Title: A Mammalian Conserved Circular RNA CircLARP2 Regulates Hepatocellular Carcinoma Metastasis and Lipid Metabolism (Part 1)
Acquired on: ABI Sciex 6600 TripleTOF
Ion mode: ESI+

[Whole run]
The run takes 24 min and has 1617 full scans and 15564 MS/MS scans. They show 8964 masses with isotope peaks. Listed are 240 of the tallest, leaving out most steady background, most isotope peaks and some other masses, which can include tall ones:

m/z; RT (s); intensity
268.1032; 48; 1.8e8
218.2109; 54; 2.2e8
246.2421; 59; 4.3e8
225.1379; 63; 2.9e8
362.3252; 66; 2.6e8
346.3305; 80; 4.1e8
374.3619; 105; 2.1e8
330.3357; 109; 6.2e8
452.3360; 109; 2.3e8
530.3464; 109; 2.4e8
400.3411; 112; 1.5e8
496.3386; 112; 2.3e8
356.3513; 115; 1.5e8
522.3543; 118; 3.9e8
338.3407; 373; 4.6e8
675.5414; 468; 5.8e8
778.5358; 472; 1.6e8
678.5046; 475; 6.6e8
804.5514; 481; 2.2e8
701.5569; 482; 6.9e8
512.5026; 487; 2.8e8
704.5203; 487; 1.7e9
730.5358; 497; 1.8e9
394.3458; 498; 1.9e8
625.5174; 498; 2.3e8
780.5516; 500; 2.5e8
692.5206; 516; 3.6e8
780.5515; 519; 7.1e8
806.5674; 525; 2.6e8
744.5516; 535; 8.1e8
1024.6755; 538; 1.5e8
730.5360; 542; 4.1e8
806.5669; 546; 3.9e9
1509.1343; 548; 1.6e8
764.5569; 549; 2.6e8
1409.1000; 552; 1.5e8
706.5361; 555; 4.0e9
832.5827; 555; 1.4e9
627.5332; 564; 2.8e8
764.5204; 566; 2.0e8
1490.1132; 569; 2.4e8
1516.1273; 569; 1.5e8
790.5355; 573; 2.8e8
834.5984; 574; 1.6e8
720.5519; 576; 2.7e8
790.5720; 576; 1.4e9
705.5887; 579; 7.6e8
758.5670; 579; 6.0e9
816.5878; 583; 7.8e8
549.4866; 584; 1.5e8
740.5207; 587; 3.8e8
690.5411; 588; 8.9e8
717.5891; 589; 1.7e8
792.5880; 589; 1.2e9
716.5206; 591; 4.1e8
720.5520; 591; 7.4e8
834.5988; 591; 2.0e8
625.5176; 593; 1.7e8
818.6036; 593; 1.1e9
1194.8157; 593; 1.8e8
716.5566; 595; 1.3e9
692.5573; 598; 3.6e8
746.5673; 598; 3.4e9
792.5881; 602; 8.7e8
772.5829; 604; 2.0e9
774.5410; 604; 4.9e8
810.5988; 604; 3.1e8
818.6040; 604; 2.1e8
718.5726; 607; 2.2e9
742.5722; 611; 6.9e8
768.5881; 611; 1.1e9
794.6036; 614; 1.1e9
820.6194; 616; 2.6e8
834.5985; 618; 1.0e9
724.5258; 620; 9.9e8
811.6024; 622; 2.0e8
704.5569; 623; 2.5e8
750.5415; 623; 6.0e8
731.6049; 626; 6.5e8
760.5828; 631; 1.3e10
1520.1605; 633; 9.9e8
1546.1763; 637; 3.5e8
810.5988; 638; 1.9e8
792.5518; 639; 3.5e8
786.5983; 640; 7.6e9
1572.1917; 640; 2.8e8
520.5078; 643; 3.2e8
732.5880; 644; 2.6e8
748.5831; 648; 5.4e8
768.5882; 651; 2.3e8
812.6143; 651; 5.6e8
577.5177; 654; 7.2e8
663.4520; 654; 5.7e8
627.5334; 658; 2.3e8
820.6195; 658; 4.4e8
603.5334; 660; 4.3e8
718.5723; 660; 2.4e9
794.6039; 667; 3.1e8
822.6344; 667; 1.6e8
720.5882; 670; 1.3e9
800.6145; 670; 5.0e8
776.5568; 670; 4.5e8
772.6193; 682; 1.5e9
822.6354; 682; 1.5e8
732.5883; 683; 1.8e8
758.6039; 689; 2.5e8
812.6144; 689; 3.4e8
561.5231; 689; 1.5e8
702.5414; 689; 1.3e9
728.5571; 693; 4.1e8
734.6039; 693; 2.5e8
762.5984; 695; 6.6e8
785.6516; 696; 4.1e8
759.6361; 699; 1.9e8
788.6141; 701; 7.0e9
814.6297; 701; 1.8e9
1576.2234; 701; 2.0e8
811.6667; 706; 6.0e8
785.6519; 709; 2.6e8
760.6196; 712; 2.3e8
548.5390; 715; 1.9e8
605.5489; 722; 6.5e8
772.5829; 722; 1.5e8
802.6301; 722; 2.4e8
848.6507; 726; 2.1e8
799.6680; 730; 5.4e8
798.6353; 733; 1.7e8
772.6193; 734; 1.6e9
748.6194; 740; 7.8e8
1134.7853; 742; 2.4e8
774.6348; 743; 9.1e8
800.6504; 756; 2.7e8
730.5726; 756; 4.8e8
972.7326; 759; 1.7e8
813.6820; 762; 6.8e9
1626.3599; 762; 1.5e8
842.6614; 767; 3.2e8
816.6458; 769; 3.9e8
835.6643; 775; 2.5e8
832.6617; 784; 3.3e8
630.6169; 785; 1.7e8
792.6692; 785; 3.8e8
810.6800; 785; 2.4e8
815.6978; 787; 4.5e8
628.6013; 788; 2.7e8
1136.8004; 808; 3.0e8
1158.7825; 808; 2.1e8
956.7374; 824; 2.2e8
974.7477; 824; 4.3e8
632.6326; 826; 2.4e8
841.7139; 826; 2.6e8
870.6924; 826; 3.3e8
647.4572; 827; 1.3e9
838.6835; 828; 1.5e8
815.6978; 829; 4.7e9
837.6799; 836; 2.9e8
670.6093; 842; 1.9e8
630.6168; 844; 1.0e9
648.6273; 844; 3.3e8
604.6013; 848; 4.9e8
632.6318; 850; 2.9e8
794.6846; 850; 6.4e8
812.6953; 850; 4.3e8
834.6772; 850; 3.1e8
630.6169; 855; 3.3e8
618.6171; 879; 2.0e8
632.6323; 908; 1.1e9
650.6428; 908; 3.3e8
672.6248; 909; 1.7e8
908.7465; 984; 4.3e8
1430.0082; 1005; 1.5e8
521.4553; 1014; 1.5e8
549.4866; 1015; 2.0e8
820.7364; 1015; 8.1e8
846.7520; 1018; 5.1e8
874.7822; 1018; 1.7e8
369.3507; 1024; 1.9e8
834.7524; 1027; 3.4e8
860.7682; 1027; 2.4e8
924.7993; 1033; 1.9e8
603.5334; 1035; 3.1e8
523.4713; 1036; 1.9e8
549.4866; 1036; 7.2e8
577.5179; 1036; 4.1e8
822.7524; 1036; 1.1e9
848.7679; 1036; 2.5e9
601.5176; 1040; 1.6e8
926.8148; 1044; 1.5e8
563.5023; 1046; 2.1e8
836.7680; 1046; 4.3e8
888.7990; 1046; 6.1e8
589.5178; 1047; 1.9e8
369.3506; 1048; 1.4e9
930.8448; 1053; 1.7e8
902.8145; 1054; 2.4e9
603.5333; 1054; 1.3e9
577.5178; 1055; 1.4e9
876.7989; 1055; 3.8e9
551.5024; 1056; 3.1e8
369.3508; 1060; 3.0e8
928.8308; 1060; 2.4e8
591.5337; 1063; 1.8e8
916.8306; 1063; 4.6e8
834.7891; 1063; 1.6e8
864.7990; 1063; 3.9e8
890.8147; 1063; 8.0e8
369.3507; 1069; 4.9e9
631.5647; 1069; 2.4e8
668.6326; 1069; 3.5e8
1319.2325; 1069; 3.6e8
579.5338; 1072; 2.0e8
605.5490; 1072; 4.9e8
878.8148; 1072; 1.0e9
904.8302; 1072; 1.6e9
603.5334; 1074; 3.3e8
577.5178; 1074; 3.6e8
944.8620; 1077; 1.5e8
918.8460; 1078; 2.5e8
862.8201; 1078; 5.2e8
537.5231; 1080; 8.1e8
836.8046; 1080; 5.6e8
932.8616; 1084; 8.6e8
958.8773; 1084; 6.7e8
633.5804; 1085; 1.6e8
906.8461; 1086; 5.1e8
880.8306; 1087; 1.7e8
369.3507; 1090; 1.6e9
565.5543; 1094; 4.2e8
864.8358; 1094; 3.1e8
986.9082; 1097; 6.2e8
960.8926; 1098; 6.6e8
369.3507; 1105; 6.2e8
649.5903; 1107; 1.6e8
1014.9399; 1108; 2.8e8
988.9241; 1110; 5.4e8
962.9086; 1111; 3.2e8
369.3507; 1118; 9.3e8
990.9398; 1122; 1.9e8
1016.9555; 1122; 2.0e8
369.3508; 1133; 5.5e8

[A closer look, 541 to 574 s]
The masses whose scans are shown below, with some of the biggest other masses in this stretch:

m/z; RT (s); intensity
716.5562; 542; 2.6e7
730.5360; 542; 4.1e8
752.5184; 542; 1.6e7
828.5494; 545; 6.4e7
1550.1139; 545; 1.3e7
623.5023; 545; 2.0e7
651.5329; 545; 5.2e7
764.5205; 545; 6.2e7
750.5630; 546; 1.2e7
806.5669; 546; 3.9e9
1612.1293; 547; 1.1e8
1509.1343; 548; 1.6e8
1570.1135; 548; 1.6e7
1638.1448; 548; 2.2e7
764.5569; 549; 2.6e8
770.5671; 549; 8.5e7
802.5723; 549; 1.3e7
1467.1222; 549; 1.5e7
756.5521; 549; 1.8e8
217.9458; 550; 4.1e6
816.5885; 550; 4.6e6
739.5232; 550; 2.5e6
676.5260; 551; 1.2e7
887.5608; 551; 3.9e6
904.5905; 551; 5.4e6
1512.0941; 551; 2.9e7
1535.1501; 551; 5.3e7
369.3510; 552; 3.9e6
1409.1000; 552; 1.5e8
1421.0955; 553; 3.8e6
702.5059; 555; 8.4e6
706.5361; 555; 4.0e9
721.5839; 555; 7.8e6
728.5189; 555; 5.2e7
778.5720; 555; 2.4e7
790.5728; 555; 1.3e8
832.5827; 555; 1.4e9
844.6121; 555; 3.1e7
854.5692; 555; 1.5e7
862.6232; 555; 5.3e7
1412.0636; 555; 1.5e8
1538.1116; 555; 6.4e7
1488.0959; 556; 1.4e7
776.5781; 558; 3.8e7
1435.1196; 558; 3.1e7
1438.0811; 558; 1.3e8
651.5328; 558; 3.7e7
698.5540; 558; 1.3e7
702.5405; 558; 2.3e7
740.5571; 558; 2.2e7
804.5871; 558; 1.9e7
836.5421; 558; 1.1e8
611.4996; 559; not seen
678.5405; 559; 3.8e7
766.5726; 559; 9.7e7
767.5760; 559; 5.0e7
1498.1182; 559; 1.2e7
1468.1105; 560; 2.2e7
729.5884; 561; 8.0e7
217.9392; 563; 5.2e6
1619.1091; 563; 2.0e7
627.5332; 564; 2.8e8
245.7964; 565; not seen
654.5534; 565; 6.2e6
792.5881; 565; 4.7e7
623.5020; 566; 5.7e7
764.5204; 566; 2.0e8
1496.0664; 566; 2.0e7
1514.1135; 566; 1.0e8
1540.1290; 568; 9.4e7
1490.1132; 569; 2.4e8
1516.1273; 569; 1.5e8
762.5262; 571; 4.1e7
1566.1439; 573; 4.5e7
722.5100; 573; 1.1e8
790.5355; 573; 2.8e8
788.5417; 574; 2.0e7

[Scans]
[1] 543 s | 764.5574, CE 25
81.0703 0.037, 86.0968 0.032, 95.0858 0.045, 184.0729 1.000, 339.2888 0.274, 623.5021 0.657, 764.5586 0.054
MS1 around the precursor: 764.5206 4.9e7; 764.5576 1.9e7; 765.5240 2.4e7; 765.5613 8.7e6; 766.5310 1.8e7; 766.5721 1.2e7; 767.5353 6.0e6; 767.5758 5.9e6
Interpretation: Likely formula C44H78NO7P ([M+H]+, ion C44H79NO7P+). Likely class: Glycerophospholipids. This scan alone may not settle the call. The spectrum may be mixed.
Peak formulas, by exact mass: 764.5586 C44H79NO7P+ (precursor) | 339.2888 C21H39O3+ | 184.0729 C5H15NO4P+ | 95.0858 C7H11+

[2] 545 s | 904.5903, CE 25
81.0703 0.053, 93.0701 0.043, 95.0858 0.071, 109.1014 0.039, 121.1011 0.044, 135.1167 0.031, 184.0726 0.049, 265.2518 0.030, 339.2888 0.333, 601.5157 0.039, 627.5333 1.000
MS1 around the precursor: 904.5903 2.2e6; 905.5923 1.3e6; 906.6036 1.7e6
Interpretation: Level 3: PI 38:4 | C47H83O13P | [M+NH4]+. Only the total of carbons and double bonds is known.
Peak formulas, by exact mass: 627.5333 C41H71O4+ | 339.2888 C21H39O3+ | 121.1011 C9H13+ | 95.0858 C7H11+ | 93.0701 C7H9+ | 81.0703 C6H9+

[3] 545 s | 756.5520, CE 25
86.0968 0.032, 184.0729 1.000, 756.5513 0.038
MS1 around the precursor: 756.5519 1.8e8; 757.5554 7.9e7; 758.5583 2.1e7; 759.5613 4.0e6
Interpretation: Likely formula C42H78NO8P ([M+H]+, ion C42H79NO8P+). Likely class: Glycerophospholipids.
Peak formulas, by exact mass: 756.5513 C42H79NO8P+ (precursor) | 184.0729 C5H15NO4P+

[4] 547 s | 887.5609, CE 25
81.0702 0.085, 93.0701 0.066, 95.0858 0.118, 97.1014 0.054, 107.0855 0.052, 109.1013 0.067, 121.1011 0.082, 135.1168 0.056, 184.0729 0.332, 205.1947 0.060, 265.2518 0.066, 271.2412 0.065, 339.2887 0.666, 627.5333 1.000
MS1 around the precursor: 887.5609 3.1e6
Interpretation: Appears at about the same time as scan 2, and together they fit one molecule, C47H83O13P, as [M+NH4]+ there and [M+H]+ here. From this scan alone: By mass alone: 135.1168 C10H15+, 121.1011 C9H13+, 109.1013 C8H13+, 107.0855 C8H11+, 97.1014 C7H13+, 95.0858 C7H11+, 93.0701 C7H9+, 81.0702 C6H9+.

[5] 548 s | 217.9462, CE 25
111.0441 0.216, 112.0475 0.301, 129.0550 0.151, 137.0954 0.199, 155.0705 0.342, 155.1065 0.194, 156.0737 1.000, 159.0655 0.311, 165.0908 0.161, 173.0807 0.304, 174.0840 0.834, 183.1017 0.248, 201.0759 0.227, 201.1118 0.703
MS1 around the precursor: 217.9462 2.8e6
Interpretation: Unknown.

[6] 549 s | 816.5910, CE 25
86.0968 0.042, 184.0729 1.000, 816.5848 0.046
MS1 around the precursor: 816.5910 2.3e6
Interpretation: Likely formula C48H82NO7P ([M+H]+, ion C48H83NO7P+). Likely class: Glycerophospholipids.
Peak formulas, by exact mass: 816.5848 C48H83NO7P+ (precursor) | 184.0729 C5H15NO4P+ | 86.0968 C5H12N+

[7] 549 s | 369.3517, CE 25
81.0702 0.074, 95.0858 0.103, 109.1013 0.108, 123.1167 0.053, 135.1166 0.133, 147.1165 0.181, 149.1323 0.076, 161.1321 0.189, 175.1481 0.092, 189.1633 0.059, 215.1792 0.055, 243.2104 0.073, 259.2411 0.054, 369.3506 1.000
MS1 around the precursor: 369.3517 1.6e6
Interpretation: Composition C27H45+; not identified further. Likely class: Steroids and steroid derivatives.
Peak formulas, by exact mass: 369.3506 C27H45+ (precursor) | 243.2104 C18H27+ | 215.1792 C16H23+ | 189.1633 C14H21+ | 175.1481 C13H19+ | 161.1321 C12H17+ | 149.1323 C11H17+ | 147.1165 C11H15+ | 135.1166 C10H15+ | 123.1167 C9H15+ | 109.1013 C8H13+ | 95.0858 C7H11+ | 81.0702 C6H9+

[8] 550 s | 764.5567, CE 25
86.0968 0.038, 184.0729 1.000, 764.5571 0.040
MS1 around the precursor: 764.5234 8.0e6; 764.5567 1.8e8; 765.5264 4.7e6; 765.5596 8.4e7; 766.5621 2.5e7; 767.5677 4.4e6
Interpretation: Likely formula C44H78NO7P ([M+H]+, ion C44H79NO7P+). Likely class: Glycerophospholipids.
Peak formulas, by exact mass: 764.5571 C44H79NO7P+ (precursor) | 184.0729 C5H15NO4P+

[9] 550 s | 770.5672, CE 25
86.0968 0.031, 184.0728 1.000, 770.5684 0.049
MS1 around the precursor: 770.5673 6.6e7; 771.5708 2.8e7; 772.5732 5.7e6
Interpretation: Composition C43H81NO8P+; not identified further. Likely class: Glycerophospholipids.
Peak formulas, by exact mass: 770.5684 C43H81NO8P+ (precursor) | 184.0728 C5H15NO4P+

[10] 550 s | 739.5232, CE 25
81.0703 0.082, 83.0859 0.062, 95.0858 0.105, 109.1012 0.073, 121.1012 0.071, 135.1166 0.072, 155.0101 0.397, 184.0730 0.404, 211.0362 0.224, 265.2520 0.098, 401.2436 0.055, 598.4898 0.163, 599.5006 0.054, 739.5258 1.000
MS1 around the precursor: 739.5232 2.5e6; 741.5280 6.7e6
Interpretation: By mass alone: 135.1166 C10H15+, 121.1012 C9H13+, 109.1012 C8H13+, 95.0858 C7H11+, 83.0859 C6H11+, 81.0703 C6H9+.

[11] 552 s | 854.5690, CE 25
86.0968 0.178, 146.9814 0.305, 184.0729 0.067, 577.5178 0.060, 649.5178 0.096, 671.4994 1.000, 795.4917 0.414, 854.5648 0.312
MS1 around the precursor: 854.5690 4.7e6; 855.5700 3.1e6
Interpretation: Likely formula C48H82NO8P ([M+Na]+, ion C48H82NNaO8P+). Likely class: Glycerophospholipids.
Peak formulas, by exact mass: 854.5648 C48H82NNaO8P+ (precursor) | 795.4917 C45H73NaO8P+ (loss of C3H9N) | 146.9814 C2H5NaO4P+ | 86.0968 C5H12N+

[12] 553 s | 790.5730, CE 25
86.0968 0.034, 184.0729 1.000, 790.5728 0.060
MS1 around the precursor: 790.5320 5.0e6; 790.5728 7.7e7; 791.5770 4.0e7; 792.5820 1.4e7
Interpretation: Lipid PC O-38:7 (C46H80NO7P, [M+H]+); chains and positions are not fixed.
Peak formulas, by exact mass: 790.5728 C46H81NO7P+ (precursor) | 184.0729 C5H15NO4P+

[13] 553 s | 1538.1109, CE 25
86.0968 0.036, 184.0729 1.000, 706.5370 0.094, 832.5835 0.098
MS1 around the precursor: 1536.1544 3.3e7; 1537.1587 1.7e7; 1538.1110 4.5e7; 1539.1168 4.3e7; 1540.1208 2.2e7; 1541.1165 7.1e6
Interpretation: Probably PC 34:2, C42H80NO8P, as [2M+Na]+. This ion alone may not settle the call.

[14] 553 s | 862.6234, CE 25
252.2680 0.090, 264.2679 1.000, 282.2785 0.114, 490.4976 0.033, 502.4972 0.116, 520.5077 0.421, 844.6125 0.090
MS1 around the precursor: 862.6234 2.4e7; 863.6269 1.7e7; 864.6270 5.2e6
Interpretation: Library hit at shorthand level: Hex2Cer 18:1;O2/16:0 | C46H87NO13 | [M+H]+. Compound class: dihexosylceramide.
Peak formulas, by exact mass: 520.5077 C34H66NO2+ | 502.4972 C34H64NO+ | 490.4976 C33H64NO+ | 282.2785 C18H36NO+ | 264.2679 C18H34N+ | 252.2680 C17H34N+

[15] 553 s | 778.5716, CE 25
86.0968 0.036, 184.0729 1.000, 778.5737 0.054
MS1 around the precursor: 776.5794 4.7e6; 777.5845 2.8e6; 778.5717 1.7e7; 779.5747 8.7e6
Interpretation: Likely formula C45H80NO7P ([M+H]+, ion C45H81NO7P+).
Peak formulas, by exact mass: 778.5737 C45H81NO7P+ (precursor) | 184.0729 C5H15NO4P+

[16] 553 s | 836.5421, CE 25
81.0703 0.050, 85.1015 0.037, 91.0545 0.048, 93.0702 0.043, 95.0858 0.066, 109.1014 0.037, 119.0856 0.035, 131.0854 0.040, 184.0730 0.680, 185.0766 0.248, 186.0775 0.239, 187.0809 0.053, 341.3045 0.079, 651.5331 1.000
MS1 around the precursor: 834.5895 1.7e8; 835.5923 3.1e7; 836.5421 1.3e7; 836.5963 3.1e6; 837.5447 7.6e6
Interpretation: Level 3: PS 40:6 | C46H78NO10P | [M+H]+. Sum composition; the individual chains are not resolved.
Peak formulas, by exact mass: 341.3045 C21H41O3+ | 95.0858 C7H11+ | 93.0702 C7H9+ | 91.0545 C7H7+ | 81.0703 C6H9+

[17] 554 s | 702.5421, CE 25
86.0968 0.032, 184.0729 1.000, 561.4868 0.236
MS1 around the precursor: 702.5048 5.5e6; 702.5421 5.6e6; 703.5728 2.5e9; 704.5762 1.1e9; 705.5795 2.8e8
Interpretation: Composition C39H77NO7P+; not identified further. Likely class: Glycerophospholipids.
Peak formulas, by exact mass: 561.4868 C36H65O4+ | 184.0729 C5H15NO4P+

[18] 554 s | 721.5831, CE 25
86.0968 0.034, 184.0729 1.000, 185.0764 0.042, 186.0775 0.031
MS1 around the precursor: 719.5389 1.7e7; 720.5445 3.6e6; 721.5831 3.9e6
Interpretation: Likely formula C39H81N2O7P ([M+H]+, ion C39H82N2O7P+).
Peak formulas, by exact mass: 184.0729 C5H15NO4P+

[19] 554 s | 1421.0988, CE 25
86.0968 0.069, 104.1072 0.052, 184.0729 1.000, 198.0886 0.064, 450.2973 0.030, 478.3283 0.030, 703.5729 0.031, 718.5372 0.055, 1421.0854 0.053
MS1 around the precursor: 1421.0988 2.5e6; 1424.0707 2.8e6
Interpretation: Ion formula probably C78H156N3O14P2+.
Peak formulas, by exact mass: 198.0886 C6H17NO4P+ | 184.0729 C5H15NO4P+ | 104.1072 C5H14NO+ | 86.0968 C5H12N+

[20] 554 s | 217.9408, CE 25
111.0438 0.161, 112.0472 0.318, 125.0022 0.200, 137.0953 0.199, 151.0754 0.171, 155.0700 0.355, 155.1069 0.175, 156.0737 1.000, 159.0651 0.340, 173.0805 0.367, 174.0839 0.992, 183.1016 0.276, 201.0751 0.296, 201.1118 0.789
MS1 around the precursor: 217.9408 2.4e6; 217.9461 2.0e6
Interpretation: No confident match or formula.

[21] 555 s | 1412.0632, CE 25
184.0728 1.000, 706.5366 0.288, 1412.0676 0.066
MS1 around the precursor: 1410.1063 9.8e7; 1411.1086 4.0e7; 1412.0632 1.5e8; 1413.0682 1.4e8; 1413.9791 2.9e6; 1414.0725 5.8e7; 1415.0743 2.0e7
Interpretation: Ion formula probably C76H153N2O16P2+.
Peak formulas, by exact mass: 1412.0676 C76H153N2O16P2+ (precursor) | 184.0728 C5H15NO4P+

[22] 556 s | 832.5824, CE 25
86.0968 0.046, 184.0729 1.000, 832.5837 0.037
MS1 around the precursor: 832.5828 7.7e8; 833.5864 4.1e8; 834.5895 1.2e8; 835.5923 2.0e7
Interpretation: Likely formula C48H82NO8P ([M+H]+, ion C48H83NO8P+). Likely class: Glycerophospholipids.
Peak formulas, by exact mass: 832.5837 C48H83NO8P+ (precursor) | 184.0729 C5H15NO4P+ | 86.0968 C5H12N+

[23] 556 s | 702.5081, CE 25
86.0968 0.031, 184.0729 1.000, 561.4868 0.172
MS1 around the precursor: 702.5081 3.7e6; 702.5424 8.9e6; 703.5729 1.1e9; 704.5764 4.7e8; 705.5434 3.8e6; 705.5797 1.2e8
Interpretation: Composition C38H73NO8P+; not identified further. Likely class: Glycerophospholipids.
Peak formulas, by exact mass: 561.4868 C36H65O4+ | 184.0729 C5H15NO4P+

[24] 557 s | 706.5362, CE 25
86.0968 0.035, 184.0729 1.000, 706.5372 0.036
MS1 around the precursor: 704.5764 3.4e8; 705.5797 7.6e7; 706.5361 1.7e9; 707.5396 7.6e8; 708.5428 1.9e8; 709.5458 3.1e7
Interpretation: Lipid PC 30:0 (C38H76NO8P, [M+H]+); chains and positions are not fixed.
Peak formulas, by exact mass: 706.5372 C38H77NO8P+ (precursor) | 184.0729 C5H15NO4P+

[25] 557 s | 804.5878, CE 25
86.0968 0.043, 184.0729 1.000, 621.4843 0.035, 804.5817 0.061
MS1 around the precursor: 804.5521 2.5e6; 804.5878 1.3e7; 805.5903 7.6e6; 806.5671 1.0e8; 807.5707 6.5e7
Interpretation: Composition C47H83NO7P+; not identified further. Likely class: Glycerophospholipids.
Peak formulas, by exact mass: 804.5817 C47H83NO7P+ (precursor) | 184.0729 C5H15NO4P+ | 86.0968 C5H12N+

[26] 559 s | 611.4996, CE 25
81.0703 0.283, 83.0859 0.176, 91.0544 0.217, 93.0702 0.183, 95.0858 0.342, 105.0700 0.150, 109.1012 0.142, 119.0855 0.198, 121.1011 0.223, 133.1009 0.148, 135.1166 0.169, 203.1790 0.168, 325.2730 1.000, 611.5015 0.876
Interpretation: Composition C40H67O4+; not identified further. Likely class: Glycerolipids.
Peak formulas, by exact mass: 611.5015 C40H67O4+ (precursor) | 325.2730 C20H37O3+ | 203.1790 C15H23+ | 135.1166 C10H15+ | 133.1009 C10H13+ | 121.1011 C9H13+ | 119.0855 C9H11+ | 109.1012 C8H13+ | 105.0700 C8H9+ | 95.0858 C7H11+ | 93.0702 C7H9+ | 91.0544 C7H7+ | 83.0859 C6H11+ | 81.0703 C6H9+

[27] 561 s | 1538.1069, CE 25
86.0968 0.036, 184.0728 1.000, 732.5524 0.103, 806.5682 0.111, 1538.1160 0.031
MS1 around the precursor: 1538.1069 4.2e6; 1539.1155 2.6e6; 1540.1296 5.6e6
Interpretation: Probably PC 34:2, C42H80NO8P, as [2M+Na]+. This ion alone may not settle the call.

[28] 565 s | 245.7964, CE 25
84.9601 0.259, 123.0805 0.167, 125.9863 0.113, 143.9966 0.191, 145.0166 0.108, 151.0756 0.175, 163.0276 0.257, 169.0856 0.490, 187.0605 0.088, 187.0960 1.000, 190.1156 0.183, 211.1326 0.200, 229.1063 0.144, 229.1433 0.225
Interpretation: Not annotated.

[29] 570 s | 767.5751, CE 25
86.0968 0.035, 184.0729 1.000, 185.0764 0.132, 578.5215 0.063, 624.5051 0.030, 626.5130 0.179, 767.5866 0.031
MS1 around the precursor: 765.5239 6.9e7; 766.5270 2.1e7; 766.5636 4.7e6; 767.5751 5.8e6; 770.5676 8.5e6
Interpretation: Composition C44H81NO7P+; not identified further. Likely class: Glycerophospholipids. What was isolated is the M+1 isotope of that ion.

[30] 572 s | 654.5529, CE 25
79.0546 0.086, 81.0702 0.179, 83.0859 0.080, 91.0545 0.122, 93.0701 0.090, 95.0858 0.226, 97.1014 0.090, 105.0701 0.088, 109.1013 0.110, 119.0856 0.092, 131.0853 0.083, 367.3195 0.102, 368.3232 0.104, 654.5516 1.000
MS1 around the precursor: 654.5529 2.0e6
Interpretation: Ion formula probably C43H73O4+. Likely class: Glycerolipids. What was isolated is the M+1 isotope of that ion.

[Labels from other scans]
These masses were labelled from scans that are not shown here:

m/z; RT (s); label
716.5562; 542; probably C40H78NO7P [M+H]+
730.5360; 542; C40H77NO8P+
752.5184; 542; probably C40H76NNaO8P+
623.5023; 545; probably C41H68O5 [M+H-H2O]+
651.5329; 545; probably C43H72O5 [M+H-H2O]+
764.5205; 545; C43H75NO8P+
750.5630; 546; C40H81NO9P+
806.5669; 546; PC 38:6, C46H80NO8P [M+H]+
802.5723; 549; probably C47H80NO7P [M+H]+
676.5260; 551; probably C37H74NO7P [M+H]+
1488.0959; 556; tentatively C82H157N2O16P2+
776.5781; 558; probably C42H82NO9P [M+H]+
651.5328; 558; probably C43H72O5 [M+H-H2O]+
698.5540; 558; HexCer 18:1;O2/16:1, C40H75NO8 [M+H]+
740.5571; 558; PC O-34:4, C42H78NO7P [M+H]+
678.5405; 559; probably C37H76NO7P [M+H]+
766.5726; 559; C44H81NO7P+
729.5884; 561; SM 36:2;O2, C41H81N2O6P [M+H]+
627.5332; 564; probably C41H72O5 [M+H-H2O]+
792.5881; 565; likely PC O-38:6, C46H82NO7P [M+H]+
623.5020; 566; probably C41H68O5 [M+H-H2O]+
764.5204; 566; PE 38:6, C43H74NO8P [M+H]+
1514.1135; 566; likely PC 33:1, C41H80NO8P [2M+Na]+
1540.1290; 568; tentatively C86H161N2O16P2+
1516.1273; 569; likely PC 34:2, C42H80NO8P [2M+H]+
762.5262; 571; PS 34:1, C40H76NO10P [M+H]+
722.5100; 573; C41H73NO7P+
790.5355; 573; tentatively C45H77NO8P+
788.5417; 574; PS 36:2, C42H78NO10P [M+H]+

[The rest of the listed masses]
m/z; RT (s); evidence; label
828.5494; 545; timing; probably [M+Na]+ of the molecule that gives 806.5669 (PC 38:6)
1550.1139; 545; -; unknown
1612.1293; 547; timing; probably [2M+H]+ of the molecule that gives 806.5669 (PC 38:6)
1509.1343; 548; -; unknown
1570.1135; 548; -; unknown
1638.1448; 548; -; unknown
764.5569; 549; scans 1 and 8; probably C44H78NO7P [M+H]+ (the spectrum may be mixed)
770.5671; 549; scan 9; C43H81NO8P+
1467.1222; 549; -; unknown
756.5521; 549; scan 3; probably C42H78NO8P [M+H]+
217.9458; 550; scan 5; unknown
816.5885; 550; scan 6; probably C48H82NO7P [M+H]+
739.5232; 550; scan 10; unknown
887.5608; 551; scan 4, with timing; probably [M+H]+ of the molecule that gives 904.5905 (PI 38:4)
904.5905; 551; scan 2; PI 38:4, C47H83O13P [M+NH4]+
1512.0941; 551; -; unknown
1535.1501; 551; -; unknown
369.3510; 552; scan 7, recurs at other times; C27H45+ (perhaps background, or a peak's tail)
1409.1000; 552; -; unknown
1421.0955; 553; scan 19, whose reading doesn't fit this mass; unknown
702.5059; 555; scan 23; C38H73NO8P+
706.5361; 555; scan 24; PC 30:0, C38H76NO8P [M+H]+
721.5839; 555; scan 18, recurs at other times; probably C39H81N2O7P [M+H]+ (perhaps background, or a peak's tail)
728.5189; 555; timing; probably [M+Na]+ of the molecule that gives 706.5361 (PC 30:0)
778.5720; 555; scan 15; probably C45H80NO7P [M+H]+
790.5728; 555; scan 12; PC O-38:7, C46H80NO7P [M+H]+
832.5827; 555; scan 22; probably C48H82NO8P [M+H]+
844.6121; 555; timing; probably [M+H-H2O]+ of the molecule that gives 862.6232 (putatively Hex2Cer 18:1;O2/16:0)
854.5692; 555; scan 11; probably C48H82NO8P [M+Na]+
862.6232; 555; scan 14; putatively Hex2Cer 18:1;O2/16:0, C46H87NO13 [M+H]+
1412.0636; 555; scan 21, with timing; probably [2M+H]+ of the molecule that gives 706.5361 (PC 30:0)
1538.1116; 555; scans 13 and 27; likely PC 34:2, C42H80NO8P [2M+Na]+
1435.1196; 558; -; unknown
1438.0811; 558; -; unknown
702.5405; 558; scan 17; C39H77NO7P+
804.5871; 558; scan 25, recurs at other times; C47H83NO7P+ (perhaps background, or a peak's tail)
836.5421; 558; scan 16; PS 40:6, C46H78NO10P [M+H]+
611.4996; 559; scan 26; C40H67O4+ (not in the survey scan, so doubtful)
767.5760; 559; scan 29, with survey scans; probably an isotope peak of 766.5726
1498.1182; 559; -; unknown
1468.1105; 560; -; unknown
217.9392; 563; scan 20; unknown
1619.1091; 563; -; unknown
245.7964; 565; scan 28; unknown
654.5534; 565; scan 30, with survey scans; probably an isotope peak of 653.5493
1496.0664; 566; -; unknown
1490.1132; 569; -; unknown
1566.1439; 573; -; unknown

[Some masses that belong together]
- At 546 s, 3 masses probably come from one molecule, PC 38:6 (C46H80NO8P): 806.5669 [M+H]+, 828.5494 [M+Na]+ and 1612.1293 [2M+H]+.
- At 551 s, 2 masses probably come from one molecule, PI 38:4 (C47H83O13P): 904.5905 [M+NH4]+ and 887.5608 [M+H]+.
- At 555 s, 3 masses probably come from one molecule, PC 30:0 (C38H76NO8P): 706.5361 [M+H]+, 728.5189 [M+Na]+ and 1412.0636 [2M+H]+.
- At 555 s, 2 masses probably come from one molecule, putatively Hex2Cer 18:1;O2/16:0 (C46H87NO13): 862.6232 [M+H]+ and 844.6121 [M+H-H2O]+.